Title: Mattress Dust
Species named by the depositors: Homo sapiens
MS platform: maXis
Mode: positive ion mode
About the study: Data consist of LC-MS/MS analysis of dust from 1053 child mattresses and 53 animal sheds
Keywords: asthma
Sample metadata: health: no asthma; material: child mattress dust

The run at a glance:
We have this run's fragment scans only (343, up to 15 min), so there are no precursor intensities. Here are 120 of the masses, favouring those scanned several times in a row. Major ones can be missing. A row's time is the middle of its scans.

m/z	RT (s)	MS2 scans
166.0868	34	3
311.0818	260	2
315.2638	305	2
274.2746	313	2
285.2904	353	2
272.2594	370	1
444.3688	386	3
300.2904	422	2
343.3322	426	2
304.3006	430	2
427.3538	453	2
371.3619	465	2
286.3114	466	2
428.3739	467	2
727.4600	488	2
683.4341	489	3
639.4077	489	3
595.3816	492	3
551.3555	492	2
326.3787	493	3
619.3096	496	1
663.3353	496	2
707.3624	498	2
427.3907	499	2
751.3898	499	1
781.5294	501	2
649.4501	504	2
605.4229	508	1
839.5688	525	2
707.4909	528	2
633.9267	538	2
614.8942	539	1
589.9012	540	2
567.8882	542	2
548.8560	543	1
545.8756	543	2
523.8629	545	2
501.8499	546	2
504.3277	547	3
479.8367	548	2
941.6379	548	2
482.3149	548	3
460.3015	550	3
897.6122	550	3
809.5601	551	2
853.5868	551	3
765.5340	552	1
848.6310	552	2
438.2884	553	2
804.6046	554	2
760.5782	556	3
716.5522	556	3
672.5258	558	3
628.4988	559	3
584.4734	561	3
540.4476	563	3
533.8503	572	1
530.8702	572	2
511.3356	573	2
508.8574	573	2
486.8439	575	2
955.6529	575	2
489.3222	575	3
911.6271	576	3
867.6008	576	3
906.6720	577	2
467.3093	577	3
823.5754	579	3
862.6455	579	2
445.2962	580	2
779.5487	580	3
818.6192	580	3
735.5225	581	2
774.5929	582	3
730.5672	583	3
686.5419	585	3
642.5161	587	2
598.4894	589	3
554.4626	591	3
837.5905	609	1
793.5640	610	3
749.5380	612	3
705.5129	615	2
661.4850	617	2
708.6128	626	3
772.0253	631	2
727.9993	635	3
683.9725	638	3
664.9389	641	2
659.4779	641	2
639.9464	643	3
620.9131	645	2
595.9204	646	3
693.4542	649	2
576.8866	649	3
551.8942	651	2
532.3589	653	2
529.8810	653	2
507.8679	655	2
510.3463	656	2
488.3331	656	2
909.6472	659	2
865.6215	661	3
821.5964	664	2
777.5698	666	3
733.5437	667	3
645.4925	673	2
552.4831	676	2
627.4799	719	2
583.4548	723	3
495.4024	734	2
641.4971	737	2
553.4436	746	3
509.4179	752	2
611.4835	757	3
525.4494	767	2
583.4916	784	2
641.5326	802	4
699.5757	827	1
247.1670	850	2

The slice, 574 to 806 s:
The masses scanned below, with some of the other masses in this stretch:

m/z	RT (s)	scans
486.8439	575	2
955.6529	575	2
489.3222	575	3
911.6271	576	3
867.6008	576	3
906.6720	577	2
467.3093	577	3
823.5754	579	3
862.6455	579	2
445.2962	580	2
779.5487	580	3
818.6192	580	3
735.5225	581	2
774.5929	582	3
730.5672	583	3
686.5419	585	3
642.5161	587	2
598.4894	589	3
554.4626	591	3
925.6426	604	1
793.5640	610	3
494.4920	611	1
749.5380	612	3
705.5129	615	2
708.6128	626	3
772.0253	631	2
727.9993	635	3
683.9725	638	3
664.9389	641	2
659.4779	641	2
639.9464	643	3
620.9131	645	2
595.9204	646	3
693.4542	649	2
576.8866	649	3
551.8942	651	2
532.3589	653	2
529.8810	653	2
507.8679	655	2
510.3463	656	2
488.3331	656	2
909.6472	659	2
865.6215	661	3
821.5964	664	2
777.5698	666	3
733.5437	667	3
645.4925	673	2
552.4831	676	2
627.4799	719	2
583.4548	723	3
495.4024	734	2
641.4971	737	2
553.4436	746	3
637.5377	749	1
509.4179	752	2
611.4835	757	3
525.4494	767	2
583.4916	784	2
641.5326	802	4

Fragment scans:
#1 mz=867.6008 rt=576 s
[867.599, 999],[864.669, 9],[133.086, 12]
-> [M+Na]+ of C43H88O15; a weak lead is CCCCCCCCCCCCCCCOCCOCCOCCOCCOCCOCCOCCOCCOCCOCCOCCOCCOCCOCCO or something close to it. This scan alone may not settle the call.

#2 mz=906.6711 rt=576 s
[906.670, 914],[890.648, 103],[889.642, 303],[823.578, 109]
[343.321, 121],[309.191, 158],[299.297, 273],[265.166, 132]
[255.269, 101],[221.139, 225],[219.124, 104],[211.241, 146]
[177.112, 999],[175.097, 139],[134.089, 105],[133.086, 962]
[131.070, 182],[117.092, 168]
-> [M+NH4]+ of C45H92O16; a weak lead is CCCCCCCCCCCCCCCOCCOCCOCCOCCOCCOCCOCCOCCOCCOCCOCCOCCOCCOCCOCCO or something close to it.
Assigned peaks:
- 906.670 = precursor
- 889.642 = C45H93O16+ loss of NH3
- 343.321 = C21H43O3+
- 309.191 = C14H29O7+
- 299.297 = C19H39O2+
- 265.166 = C12H25O6+
- 255.269 = C17H35O+
- 219.124 = C10H19O5+
- 211.241 = C15H31+
- 175.097 = C8H15O4+
- 131.070 = C6H11O3+
- 117.092 = C6H13O2+

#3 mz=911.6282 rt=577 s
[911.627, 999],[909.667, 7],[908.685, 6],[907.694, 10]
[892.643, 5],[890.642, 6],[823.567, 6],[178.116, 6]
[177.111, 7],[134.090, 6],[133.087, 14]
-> Appears at about the same time as scan 2, and together they fit one molecule, C45H92O16, as [M+NH4]+ there and [M+Na]+ here. The ion is then C45H92NaO16+.

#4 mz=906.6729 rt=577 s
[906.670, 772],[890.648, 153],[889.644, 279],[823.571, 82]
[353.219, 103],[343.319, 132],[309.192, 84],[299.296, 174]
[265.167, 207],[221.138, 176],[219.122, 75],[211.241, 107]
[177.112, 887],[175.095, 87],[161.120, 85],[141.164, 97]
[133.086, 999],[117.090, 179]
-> The ion is C45H96NO16+.
Assigned peaks:
- 906.670 = precursor
- 890.648 = C44H92NO16+ loss of CH4
- 889.644 = C45H93O16+ loss of NH3
- 353.219 = C16H33O8+
- 343.319 = C21H43O3+
- 309.192 = C14H29O7+
- 299.296 = C19H39O2+
- 219.122 = C10H19O5+
- 211.241 = C15H31+
- 175.095 = C8H15O4+
- 141.164 = C10H21+
- 117.090 = C6H13O2+

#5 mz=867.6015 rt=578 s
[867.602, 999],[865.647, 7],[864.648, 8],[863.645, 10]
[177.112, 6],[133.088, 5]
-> Best ion formula, uncertain: C43H88NaO15+. This scan alone may not settle the call.

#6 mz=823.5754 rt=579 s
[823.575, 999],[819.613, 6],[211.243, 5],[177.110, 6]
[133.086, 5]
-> Ion C41H84NaO14+, likely [M+Na]+ of C41H84O14; structure open. Likely class: Organooxygen compounds. Another ion of the same compound would help confirm this.
Assigned peaks:
- 823.575 = precursor
- 211.243 = C15H31+

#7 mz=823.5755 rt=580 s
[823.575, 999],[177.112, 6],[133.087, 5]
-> Best ion formula, uncertain: C41H84NaO14+.
Ranked candidates for C41H84O14 [M+Na]+:
- CCCCCCCCCCCCCCCOCCOCCOCCOCCOCCOCCOCCOCCOCCOCCOCCOCCOCCO 0.42
- something else 0.58

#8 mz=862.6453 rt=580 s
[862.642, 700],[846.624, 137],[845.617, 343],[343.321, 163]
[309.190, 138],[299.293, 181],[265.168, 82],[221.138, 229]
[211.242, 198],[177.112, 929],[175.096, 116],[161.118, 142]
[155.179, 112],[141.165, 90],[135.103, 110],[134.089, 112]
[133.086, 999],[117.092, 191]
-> Comes out with scan 1, and together they fit one molecule, C43H88O15, as [M+Na]+ there and [M+NH4]+ here. [M+NH4]+ of C43H88O15; a weak lead is CCCCCCCCCCCCCCCOCCOCCOCCOCCOCCOCCOCCOCCOCCOCCOCCOCCOCCOCCO or something close to it. Likely class: Organooxygen compounds.
Ranked candidates for C43H88O15 [M+NH4]+:
- CCCCCCCCCCCCCCCOCCOCCOCCOCCOCCOCCOCCOCCOCCOCCOCCOCCOCCOCCO 0.29
- something else 0.71
Assigned peaks:
- 862.642 = precursor
- 846.624 = C42H88NO15+ loss of CH4
- 845.617 = C43H89O15+ loss of NH3
- 343.321 = C21H43O3+
- 309.190 = C14H29O7+
- 299.293 = C19H39O2+
- 211.242 = C15H31+
- 175.096 = C8H15O4+
- 161.118 = C8H17O3+
- 155.179 = C11H23+
- 141.165 = C10H21+
- 135.103 = C6H15O3+
- 117.092 = C6H13O2+

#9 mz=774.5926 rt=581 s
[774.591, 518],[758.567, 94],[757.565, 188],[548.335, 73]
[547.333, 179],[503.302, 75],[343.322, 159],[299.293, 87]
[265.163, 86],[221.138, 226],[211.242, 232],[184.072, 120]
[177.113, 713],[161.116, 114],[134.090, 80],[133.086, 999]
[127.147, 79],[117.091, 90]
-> Ion C39H84NO13+, likely [M+NH4]+ of C39H80O13; structure open. Likely class: Organooxygen compounds.
Ranked candidates for C39H80O13 [M+NH4]+:
- CCCCCCCCCCCCCCCOCCOCCOCCOCCOCCOCCOCCOCCOCCOCCOCCOCCO 0.43
- something else 0.57
Assigned peaks:
- 774.591 = precursor
- 758.567 = C38H80NO13+ loss of CH4
- 757.565 = C39H81O13+ loss of NH3
- 547.333 = C24H51O13+
- 503.302 = C22H47O12+
- 343.322 = C21H43O3+
- 299.293 = C19H39O2+
- 265.163 = C12H25O6+
- 211.242 = C15H31+
- 161.116 = C8H17O3+
- 127.147 = C9H19+
- 117.091 = C6H13O2+

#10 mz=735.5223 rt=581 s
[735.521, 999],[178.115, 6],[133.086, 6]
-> Ion C37H76NaO12+, likely [M+Na]+ of C37H76O12; structure open. Likely class: Organooxygen compounds. Another ion of the same compound would help confirm this.

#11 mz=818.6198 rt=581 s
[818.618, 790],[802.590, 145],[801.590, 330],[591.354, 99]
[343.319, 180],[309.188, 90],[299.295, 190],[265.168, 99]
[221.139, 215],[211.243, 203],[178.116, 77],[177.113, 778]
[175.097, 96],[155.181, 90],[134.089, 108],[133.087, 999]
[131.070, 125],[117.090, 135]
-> Appears at about the same time as scan 6, and together they fit one molecule, C41H84O14, as [M+Na]+ there and [M+NH4]+ here. [M+NH4]+ of C41H84O14; a weak lead is CCCCCCCCCCCCCCCOCCOCCOCCOCCOCCOCCOCCOCCOCCOCCOCCOCCOCCO or something close to it. Likely class: Organooxygen compounds.
Ranked candidates for C41H84O14 [M+NH4]+:
- CCCCCCCCCCCCCCCOCCOCCOCCOCCOCCOCCOCCOCCOCCOCCOCCOCCOCCO 0.38
- something else 0.62
Assigned peaks:
- 818.618 = precursor
- 801.590 = C41H85O14+ loss of NH3
- 591.354 = C26H55O14+
- 343.319 = C21H43O3+
- 299.295 = C19H39O2+
- 211.243 = C15H31+
- 175.097 = C8H15O4+
- 155.181 = C11H23+
- 131.070 = C6H11O3+
- 117.090 = C6H13O2+

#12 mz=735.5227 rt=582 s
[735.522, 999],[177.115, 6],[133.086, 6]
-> Ion C37H76NaO12+, likely [M+Na]+ of C37H76O12; structure open. Likely class: Organooxygen compounds. Another ion of the same compound would help confirm this.

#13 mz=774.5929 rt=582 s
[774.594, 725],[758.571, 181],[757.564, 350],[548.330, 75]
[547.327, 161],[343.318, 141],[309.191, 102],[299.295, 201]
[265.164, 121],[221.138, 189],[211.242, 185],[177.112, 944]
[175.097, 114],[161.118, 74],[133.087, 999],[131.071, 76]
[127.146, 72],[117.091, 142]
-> Ion C39H84NO13+, likely [M+NH4]+ of C39H80O13; structure open. Likely class: Organooxygen compounds.
Ranked candidates for C39H80O13 [M+NH4]+:
- CCCCCCCCCCCCCCCOCCOCCOCCOCCOCCOCCOCCOCCOCCOCCOCCOCCO 0.43
- something else 0.57
Assigned peaks:
- 774.594 = precursor
- 757.564 = C39H81O13+ loss of NH3
- 547.327 = C24H51O13+
- 343.318 = C21H43O3+
- 309.191 = C14H29O7+
- 299.295 = C19H39O2+
- 265.164 = C12H25O6+
- 211.242 = C15H31+
- 175.097 = C8H15O4+
- 161.118 = C8H17O3+
- 131.071 = C6H11O3+
- 117.091 = C6H13O2+

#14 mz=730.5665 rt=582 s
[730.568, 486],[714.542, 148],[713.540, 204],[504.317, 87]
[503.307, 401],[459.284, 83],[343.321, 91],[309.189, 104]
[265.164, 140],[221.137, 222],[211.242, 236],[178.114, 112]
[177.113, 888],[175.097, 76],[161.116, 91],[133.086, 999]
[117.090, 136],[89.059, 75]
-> Elutes with scan 10, and the two masses fit one molecule, C37H76O12, as [M+Na]+ there and [M+NH4]+ here. The ion is then C37H80NO12+.
Ranked candidates for C37H76O12 [M+NH4]+:
- CCCCCCCCCCCCCCCOCCOCCOCCOCCOCCOCCOCCOCCOCCOCCOCCO 0.44
- something else 0.56
Assigned peaks:
- 730.568 = precursor
- 714.542 = C36H76NO12+ loss of CH4
- 713.540 = C37H77O12+ loss of NH3
- 503.307 = C22H47O12+
- 459.284 = C20H43O11+
- 343.321 = C21H43O3+
- 309.189 = C14H29O7+
- 265.164 = C12H25O6+
- 211.242 = C15H31+
- 175.097 = C8H15O4+
- 161.116 = C8H17O3+
- 117.090 = C6H13O2+
- 89.059 = C4H9O2+

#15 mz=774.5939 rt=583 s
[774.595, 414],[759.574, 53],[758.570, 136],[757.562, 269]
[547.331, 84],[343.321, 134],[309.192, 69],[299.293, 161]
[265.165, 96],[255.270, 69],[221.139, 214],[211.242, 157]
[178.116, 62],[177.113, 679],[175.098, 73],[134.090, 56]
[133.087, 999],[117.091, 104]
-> Ion C39H84NO13+, likely [M+NH4]+ of C39H80O13; structure open.
Ranked candidates for C39H80O13 [M+NH4]+:
- CCCCCCCCCCCCCCCOCCOCCOCCOCCOCCOCCOCCOCCOCCOCCOCCOCCO 0.43
- something else 0.57
Assigned peaks:
- 774.595 = precursor
- 758.570 = C38H80NO13+ loss of CH4
- 757.562 = C39H81O13+ loss of NH3
- 547.331 = C24H51O13+
- 343.321 = C21H43O3+
- 309.192 = C14H29O7+
- 299.293 = C19H39O2+
- 265.165 = C12H25O6+
- 255.270 = C17H35O+
- 211.242 = C15H31+
- 175.098 = C8H15O4+
- 117.091 = C6H13O2+

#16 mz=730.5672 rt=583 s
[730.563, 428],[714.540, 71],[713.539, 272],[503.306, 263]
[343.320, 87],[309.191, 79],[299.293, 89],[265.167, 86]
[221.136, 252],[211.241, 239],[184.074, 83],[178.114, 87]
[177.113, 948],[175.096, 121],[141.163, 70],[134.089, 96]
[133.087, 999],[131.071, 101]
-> Elutes with scan 10, and together they fit one molecule, C37H76O12, as [M+Na]+ there and [M+NH4]+ here. That would make the ion C37H80NO12+.
Ranked candidates for C37H76O12 [M+NH4]+:
- CCCCCCCCCCCCCCCOCCOCCOCCOCCOCCOCCOCCOCCOCCOCCOCCO 0.44
- something else 0.56
Assigned peaks:
- 730.563 = precursor
- 713.539 = C37H77O12+ loss of NH3
- 503.306 = C22H47O12+
- 343.320 = C21H43O3+
- 309.191 = C14H29O7+
- 299.293 = C19H39O2+
- 211.241 = C15H31+
- 175.096 = C8H15O4+
- 141.163 = C10H21+
- 131.071 = C6H11O3+

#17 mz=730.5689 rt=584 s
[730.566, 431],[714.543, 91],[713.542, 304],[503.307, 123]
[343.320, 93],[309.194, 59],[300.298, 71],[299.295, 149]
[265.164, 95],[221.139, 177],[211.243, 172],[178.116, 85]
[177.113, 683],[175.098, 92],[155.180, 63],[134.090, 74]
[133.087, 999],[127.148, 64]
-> Appears at about the same time as scan 10, and the two masses fit one molecule, C37H76O12, as [M+Na]+ there and [M+NH4]+ here. That would make the ion C37H80NO12+.
Ranked candidates for C37H76O12 [M+NH4]+:
- CCCCCCCCCCCCCCCOCCOCCOCCOCCOCCOCCOCCOCCOCCOCCOCCO 0.44
- something else 0.56
Assigned peaks:
- 730.566 = precursor
- 713.542 = C37H77O12+ loss of NH3
- 503.307 = C22H47O12+
- 343.320 = C21H43O3+
- 299.295 = C19H39O2+
- 265.164 = C12H25O6+
- 211.243 = C15H31+
- 175.098 = C8H15O4+
- 155.180 = C11H23+
- 127.148 = C9H19+

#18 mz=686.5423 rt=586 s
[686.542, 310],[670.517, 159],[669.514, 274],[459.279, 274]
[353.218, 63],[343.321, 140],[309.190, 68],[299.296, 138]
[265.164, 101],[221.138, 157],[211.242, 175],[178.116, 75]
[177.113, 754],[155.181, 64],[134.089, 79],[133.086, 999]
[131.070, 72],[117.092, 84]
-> Ion C35H76NO11+, likely [M+NH4]+ of C35H72O11; structure open.
Ranked candidates for C35H72O11 [M+NH4]+:
- CCCCCCCCCCCCCCCOCCOCCOCCOCCOCCOCCOCCOCCOCCOCCO 0.52
- something else 0.48
Assigned peaks:
- 686.542 = precursor
- 670.517 = C34H72NO11+ loss of CH4
- 669.514 = C35H73O11+ loss of NH3
- 459.279 = C20H43O11+
- 353.218 = C16H33O8+
- 343.321 = C21H43O3+
- 309.190 = C14H29O7+
- 299.296 = C19H39O2+
- 265.164 = C12H25O6+
- 211.242 = C15H31+
- 155.181 = C11H23+
- 131.070 = C6H11O3+
- 117.092 = C6H13O2+

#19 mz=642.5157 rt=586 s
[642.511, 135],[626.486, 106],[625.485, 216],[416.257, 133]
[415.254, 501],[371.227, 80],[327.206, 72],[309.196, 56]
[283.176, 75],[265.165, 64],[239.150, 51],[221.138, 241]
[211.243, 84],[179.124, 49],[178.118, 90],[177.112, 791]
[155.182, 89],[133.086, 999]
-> Ion C33H72NO10+, likely [M+NH4]+ of C33H68O10; structure open. Likely class: Organooxygen compounds.
Ranked candidates for C33H68O10 [M+NH4]+:
- CCCCCCCCCCCCCCCOCCOCCOCCOCCOCCOCCOCCOCCOCCO 0.45
- something else 0.55
Assigned peaks:
- 642.511 = precursor
- 625.485 = C33H69O10+ loss of NH3
- 415.254 = C18H39O10+
- 371.227 = C16H35O9+
- 283.176 = C12H27O7+
- 265.165 = C12H25O6+
- 239.150 = C10H23O6+
- 211.243 = C15H31+

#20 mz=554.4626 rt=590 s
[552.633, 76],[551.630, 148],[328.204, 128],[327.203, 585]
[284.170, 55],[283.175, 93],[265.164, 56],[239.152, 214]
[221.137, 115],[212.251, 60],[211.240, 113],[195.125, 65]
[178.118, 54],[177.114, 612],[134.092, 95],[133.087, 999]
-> The ion is C29H64NO8+.
Assigned peaks:
- 327.203 = C14H31O8+
- 284.170 = C11H26NO7+
- 283.175 = C12H27O7+
- 265.164 = C12H25O6+
- 211.240 = C15H31+

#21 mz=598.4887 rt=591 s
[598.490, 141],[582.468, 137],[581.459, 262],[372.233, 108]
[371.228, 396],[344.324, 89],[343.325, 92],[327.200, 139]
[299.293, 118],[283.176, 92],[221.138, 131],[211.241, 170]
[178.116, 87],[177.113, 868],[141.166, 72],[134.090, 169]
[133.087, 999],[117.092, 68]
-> [M+NH4]+ of C31H64O9; a weak lead is CCCCCCCCCCCCCCCOCCOCCOCCOCCOCCOCCOCCOCCO or something close to it. Likely class: Organooxygen compounds.
Ranked candidates for C31H64O9 [M+NH4]+:
- CCCCCCCCCCCCCCCOCCOCCOCCOCCOCCOCCOCCOCCO 0.41
- something else 0.59
Assigned peaks:
- 598.490 = precursor
- 581.459 = C31H65O9+ loss of NH3
- 371.228 = C16H35O9+
- 327.200 = C14H31O8+
- 299.293 = C19H39O2+
- 283.176 = C12H27O7+
- 211.241 = C15H31+
- 117.092 = C6H13O2+

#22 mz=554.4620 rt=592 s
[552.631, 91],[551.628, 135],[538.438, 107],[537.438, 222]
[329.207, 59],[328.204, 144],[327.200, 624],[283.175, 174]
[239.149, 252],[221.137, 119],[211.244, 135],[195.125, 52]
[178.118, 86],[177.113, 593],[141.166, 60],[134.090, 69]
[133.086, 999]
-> [M+NH4]+ of C29H60O8; a weak lead is CCCCCCCCCCCCCCCOCCOCCOCCOCCOCCOCCOCCO or something close to it. Likely class: Organooxygen compounds.
Assigned peaks:
- 537.438 = C29H61O8+ loss of NH3
- 327.200 = C14H31O8+
- 283.175 = C12H27O7+
- 239.149 = C10H23O6+
- 211.244 = C15H31+

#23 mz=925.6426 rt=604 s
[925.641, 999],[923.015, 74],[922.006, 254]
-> Best ion formula, uncertain: C46H94NaO16+. Another ion of the same compound would help confirm this.

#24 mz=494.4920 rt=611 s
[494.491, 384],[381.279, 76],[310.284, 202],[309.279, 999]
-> Ion C32H64NO2+, likely [M]+ of C32H64NO2; structure open. Likely class: Fatty Acyls.
Ranked candidates for C32H64NO2 [M]+:
- CCCCCCCCC=CCCCCCCCC(=O)OCC[N+](C)(C)CCCCCCCCCC (in silico) 0.14
- something else 0.86
Assigned peaks:
- 494.491 = precursor
- 309.279 = C20H37O2+ loss of C12H27N

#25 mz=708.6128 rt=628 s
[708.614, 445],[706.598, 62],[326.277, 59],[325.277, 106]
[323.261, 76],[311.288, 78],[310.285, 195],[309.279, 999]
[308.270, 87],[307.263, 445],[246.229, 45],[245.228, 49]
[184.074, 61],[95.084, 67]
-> Best ion formula, uncertain: C43H82NO6+.
Assigned peaks:
- 708.614 = precursor
- 309.279 = C20H37O2+
- 307.263 = C20H35O2+
- 245.228 = C18H29+
- 95.084 = C7H11+

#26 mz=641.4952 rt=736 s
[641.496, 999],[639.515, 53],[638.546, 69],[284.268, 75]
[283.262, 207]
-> Best ion formula, uncertain: C35H70NaO8+. This scan alone may not settle the call.
Ranked candidates for C35H70O8 [M+Na]+:
- CCCCCCCCCCCCCCCC(=O)OCCOCCOCCOCCOCCOCCOCCCCCCC 0.29
- something else 0.71
Assigned peaks:
- 641.496 = precursor
- 283.262 = C18H35O2+

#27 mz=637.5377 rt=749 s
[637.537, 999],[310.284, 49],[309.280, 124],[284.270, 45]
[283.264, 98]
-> Likely CCCCCCCCCCCCCCCC(=O)OCCOCCOCCOCCOCCCCCCCCCCCCC or a close isomer (C37H74O6, [M+Na]+).
Assigned peaks:
- 637.537 = precursor
- 309.280 = C20H37O2+
- 283.264 = C18H35O2+

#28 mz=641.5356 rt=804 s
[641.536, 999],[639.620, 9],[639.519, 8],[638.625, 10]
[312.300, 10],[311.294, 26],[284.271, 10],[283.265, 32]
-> Formula candidates: C38H73O7+ 0.22.

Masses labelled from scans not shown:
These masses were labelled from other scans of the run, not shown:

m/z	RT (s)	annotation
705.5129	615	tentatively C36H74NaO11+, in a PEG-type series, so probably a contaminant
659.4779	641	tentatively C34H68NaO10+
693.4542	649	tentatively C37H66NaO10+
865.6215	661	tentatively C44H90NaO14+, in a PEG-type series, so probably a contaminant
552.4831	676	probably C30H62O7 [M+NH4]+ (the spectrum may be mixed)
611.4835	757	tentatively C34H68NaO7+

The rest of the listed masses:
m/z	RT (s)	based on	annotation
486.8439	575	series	likely an ethoxylated polymer, one of a series 44.026 Da apart in neutral mass
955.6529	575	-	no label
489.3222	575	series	likely an ethoxylated polymer, one of a series 44.026 Da apart in neutral mass
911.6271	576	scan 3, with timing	probably [M+Na]+ of the molecule that gives 906.6720 (C45H92O16), usually a lab contaminant
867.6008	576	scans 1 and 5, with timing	probably [M+Na]+ of the molecule that gives 862.6455 (C43H88O15), usually a lab contaminant
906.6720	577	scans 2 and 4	tentatively CCCCCCCCCCCCCCCOCCOCCOCCOCCOCCOCCOCCOCCOCCOCCOCCOCCOCCOCCOCCO or an isomer, C45H92O16 [M+NH4]+, usually a lab contaminant
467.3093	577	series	likely an ethoxylated polymer, one of a series 44.026 Da apart in neutral mass
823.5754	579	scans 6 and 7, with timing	probably [M+Na]+ of the molecule that gives 818.6192 (C41H84O14), usually a lab contaminant
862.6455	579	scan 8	tentatively CCCCCCCCCCCCCCCOCCOCCOCCOCCOCCOCCOCCOCCOCCOCCOCCOCCOCCOCCO or an isomer, C43H88O15 [M+NH4]+, usually a lab contaminant
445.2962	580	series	likely an ethoxylated polymer, one of a series 44.026 Da apart in neutral mass
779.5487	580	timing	probably [M+Na]+ of the molecule that gives 774.5929 (C39H80O13), in a PEG-type series, so probably a contaminant
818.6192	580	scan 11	tentatively CCCCCCCCCCCCCCCOCCOCCOCCOCCOCCOCCOCCOCCOCCOCCOCCOCCOCCO or an isomer, C41H84O14 [M+NH4]+, usually a lab contaminant
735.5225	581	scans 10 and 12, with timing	probably [M+Na]+ of the molecule that gives 730.5672 (C37H76O12), in a PEG-type series, so probably a contaminant
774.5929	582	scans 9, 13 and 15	probably C39H80O13 [M+NH4]+, in a PEG-type series, so probably a contaminant
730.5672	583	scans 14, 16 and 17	probably C37H76O12 [M+NH4]+, in a PEG-type series, so probably a contaminant
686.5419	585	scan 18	probably C35H72O11 [M+NH4]+, in a PEG-type series, so probably a contaminant
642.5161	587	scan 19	probably C33H68O10 [M+NH4]+, in a PEG-type series, so probably a contaminant
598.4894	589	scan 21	tentatively CCCCCCCCCCCCCCCOCCOCCOCCOCCOCCOCCOCCOCCO or an isomer, C31H64O9 [M+NH4]+, usually a lab contaminant
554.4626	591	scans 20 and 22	tentatively CCCCCCCCCCCCCCCOCCOCCOCCOCCOCCOCCOCCO or an isomer, C29H60O8 [M+NH4]+, usually a lab contaminant
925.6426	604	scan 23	tentatively C46H94NaO16+, in a PEG-type series, so probably a contaminant
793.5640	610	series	likely an ethoxylated polymer, one of a series 44.026 Da apart in neutral mass
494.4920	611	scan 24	probably C32H64NO2 [M]+
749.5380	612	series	likely an ethoxylated polymer, one of a series 44.026 Da apart in neutral mass
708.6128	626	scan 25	tentatively C43H82NO6+
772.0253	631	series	likely an ethoxylated polymer, one of a series 44.026 Da apart in neutral mass
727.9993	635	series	likely an ethoxylated polymer, one of a series 44.026 Da apart in neutral mass
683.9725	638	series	likely an ethoxylated polymer, one of a series 44.026 Da apart in neutral mass
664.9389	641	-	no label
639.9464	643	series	likely an ethoxylated polymer, one of a series 44.026 Da apart in neutral mass
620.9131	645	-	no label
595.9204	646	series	likely an ethoxylated polymer, one of a series 44.026 Da apart in neutral mass
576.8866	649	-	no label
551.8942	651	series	likely an ethoxylated polymer, one of a series 44.026 Da apart in neutral mass
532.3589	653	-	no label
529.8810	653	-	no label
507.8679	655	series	likely an ethoxylated polymer, one of a series 44.026 Da apart in neutral mass
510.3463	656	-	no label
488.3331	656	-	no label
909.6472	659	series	likely an ethoxylated polymer, one of a series 44.026 Da apart in neutral mass
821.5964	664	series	likely an ethoxylated polymer, one of a series 44.026 Da apart in neutral mass
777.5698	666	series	likely an ethoxylated polymer, one of a series 44.026 Da apart in neutral mass
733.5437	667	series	likely an ethoxylated polymer, one of a series 44.026 Da apart in neutral mass
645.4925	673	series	likely an ethoxylated polymer, one of a series 44.026 Da apart in neutral mass
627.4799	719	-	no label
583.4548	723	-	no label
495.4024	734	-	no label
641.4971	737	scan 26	tentatively C35H70NaO8+
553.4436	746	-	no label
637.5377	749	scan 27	likely CCCCCCCCCCCCCCCC(=O)OCCOCCOCCOCCOCCCCCCCCCCCCC or an isomer, C37H74O6 [M+Na]+, usually a lab contaminant
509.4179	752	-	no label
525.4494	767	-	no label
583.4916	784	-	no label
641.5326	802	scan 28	no label

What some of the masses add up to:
- At 577 s, 2 masses probably come from one molecule, tentatively CCCCCCCCCCCCCCCOCCOCCOCCOCCOCCOCCOCCOCCOCCOCCOCCOCCOCCOCCOCCO or an isomer (C45H92O16), usually a lab contaminant: 906.6720 [M+NH4]+ and 911.6271 [M+Na]+.
- At 579 s, 2 masses probably come from one molecule, tentatively CCCCCCCCCCCCCCCOCCOCCOCCOCCOCCOCCOCCOCCOCCOCCOCCOCCOCCOCCO or an isomer (C43H88O15), usually a lab contaminant: 862.6455 [M+NH4]+ and 867.6008 [M+Na]+.
- At 580 s, 2 masses probably come from one molecule, tentatively CCCCCCCCCCCCCCCOCCOCCOCCOCCOCCOCCOCCOCCOCCOCCOCCOCCOCCO or an isomer (C41H84O14), usually a lab contaminant: 818.6192 [M+NH4]+ and 823.5754 [M+Na]+.
- At 582 s, 2 masses probably come from one molecule, C39H80O13, in a PEG-type series, so probably a contaminant: 774.5929 [M+NH4]+ and 779.5487 [M+Na]+.
- At 583 s, 2 masses probably come from one molecule, C37H76O12, in a PEG-type series, so probably a contaminant: 730.5672 [M+NH4]+ and 735.5225 [M+Na]+.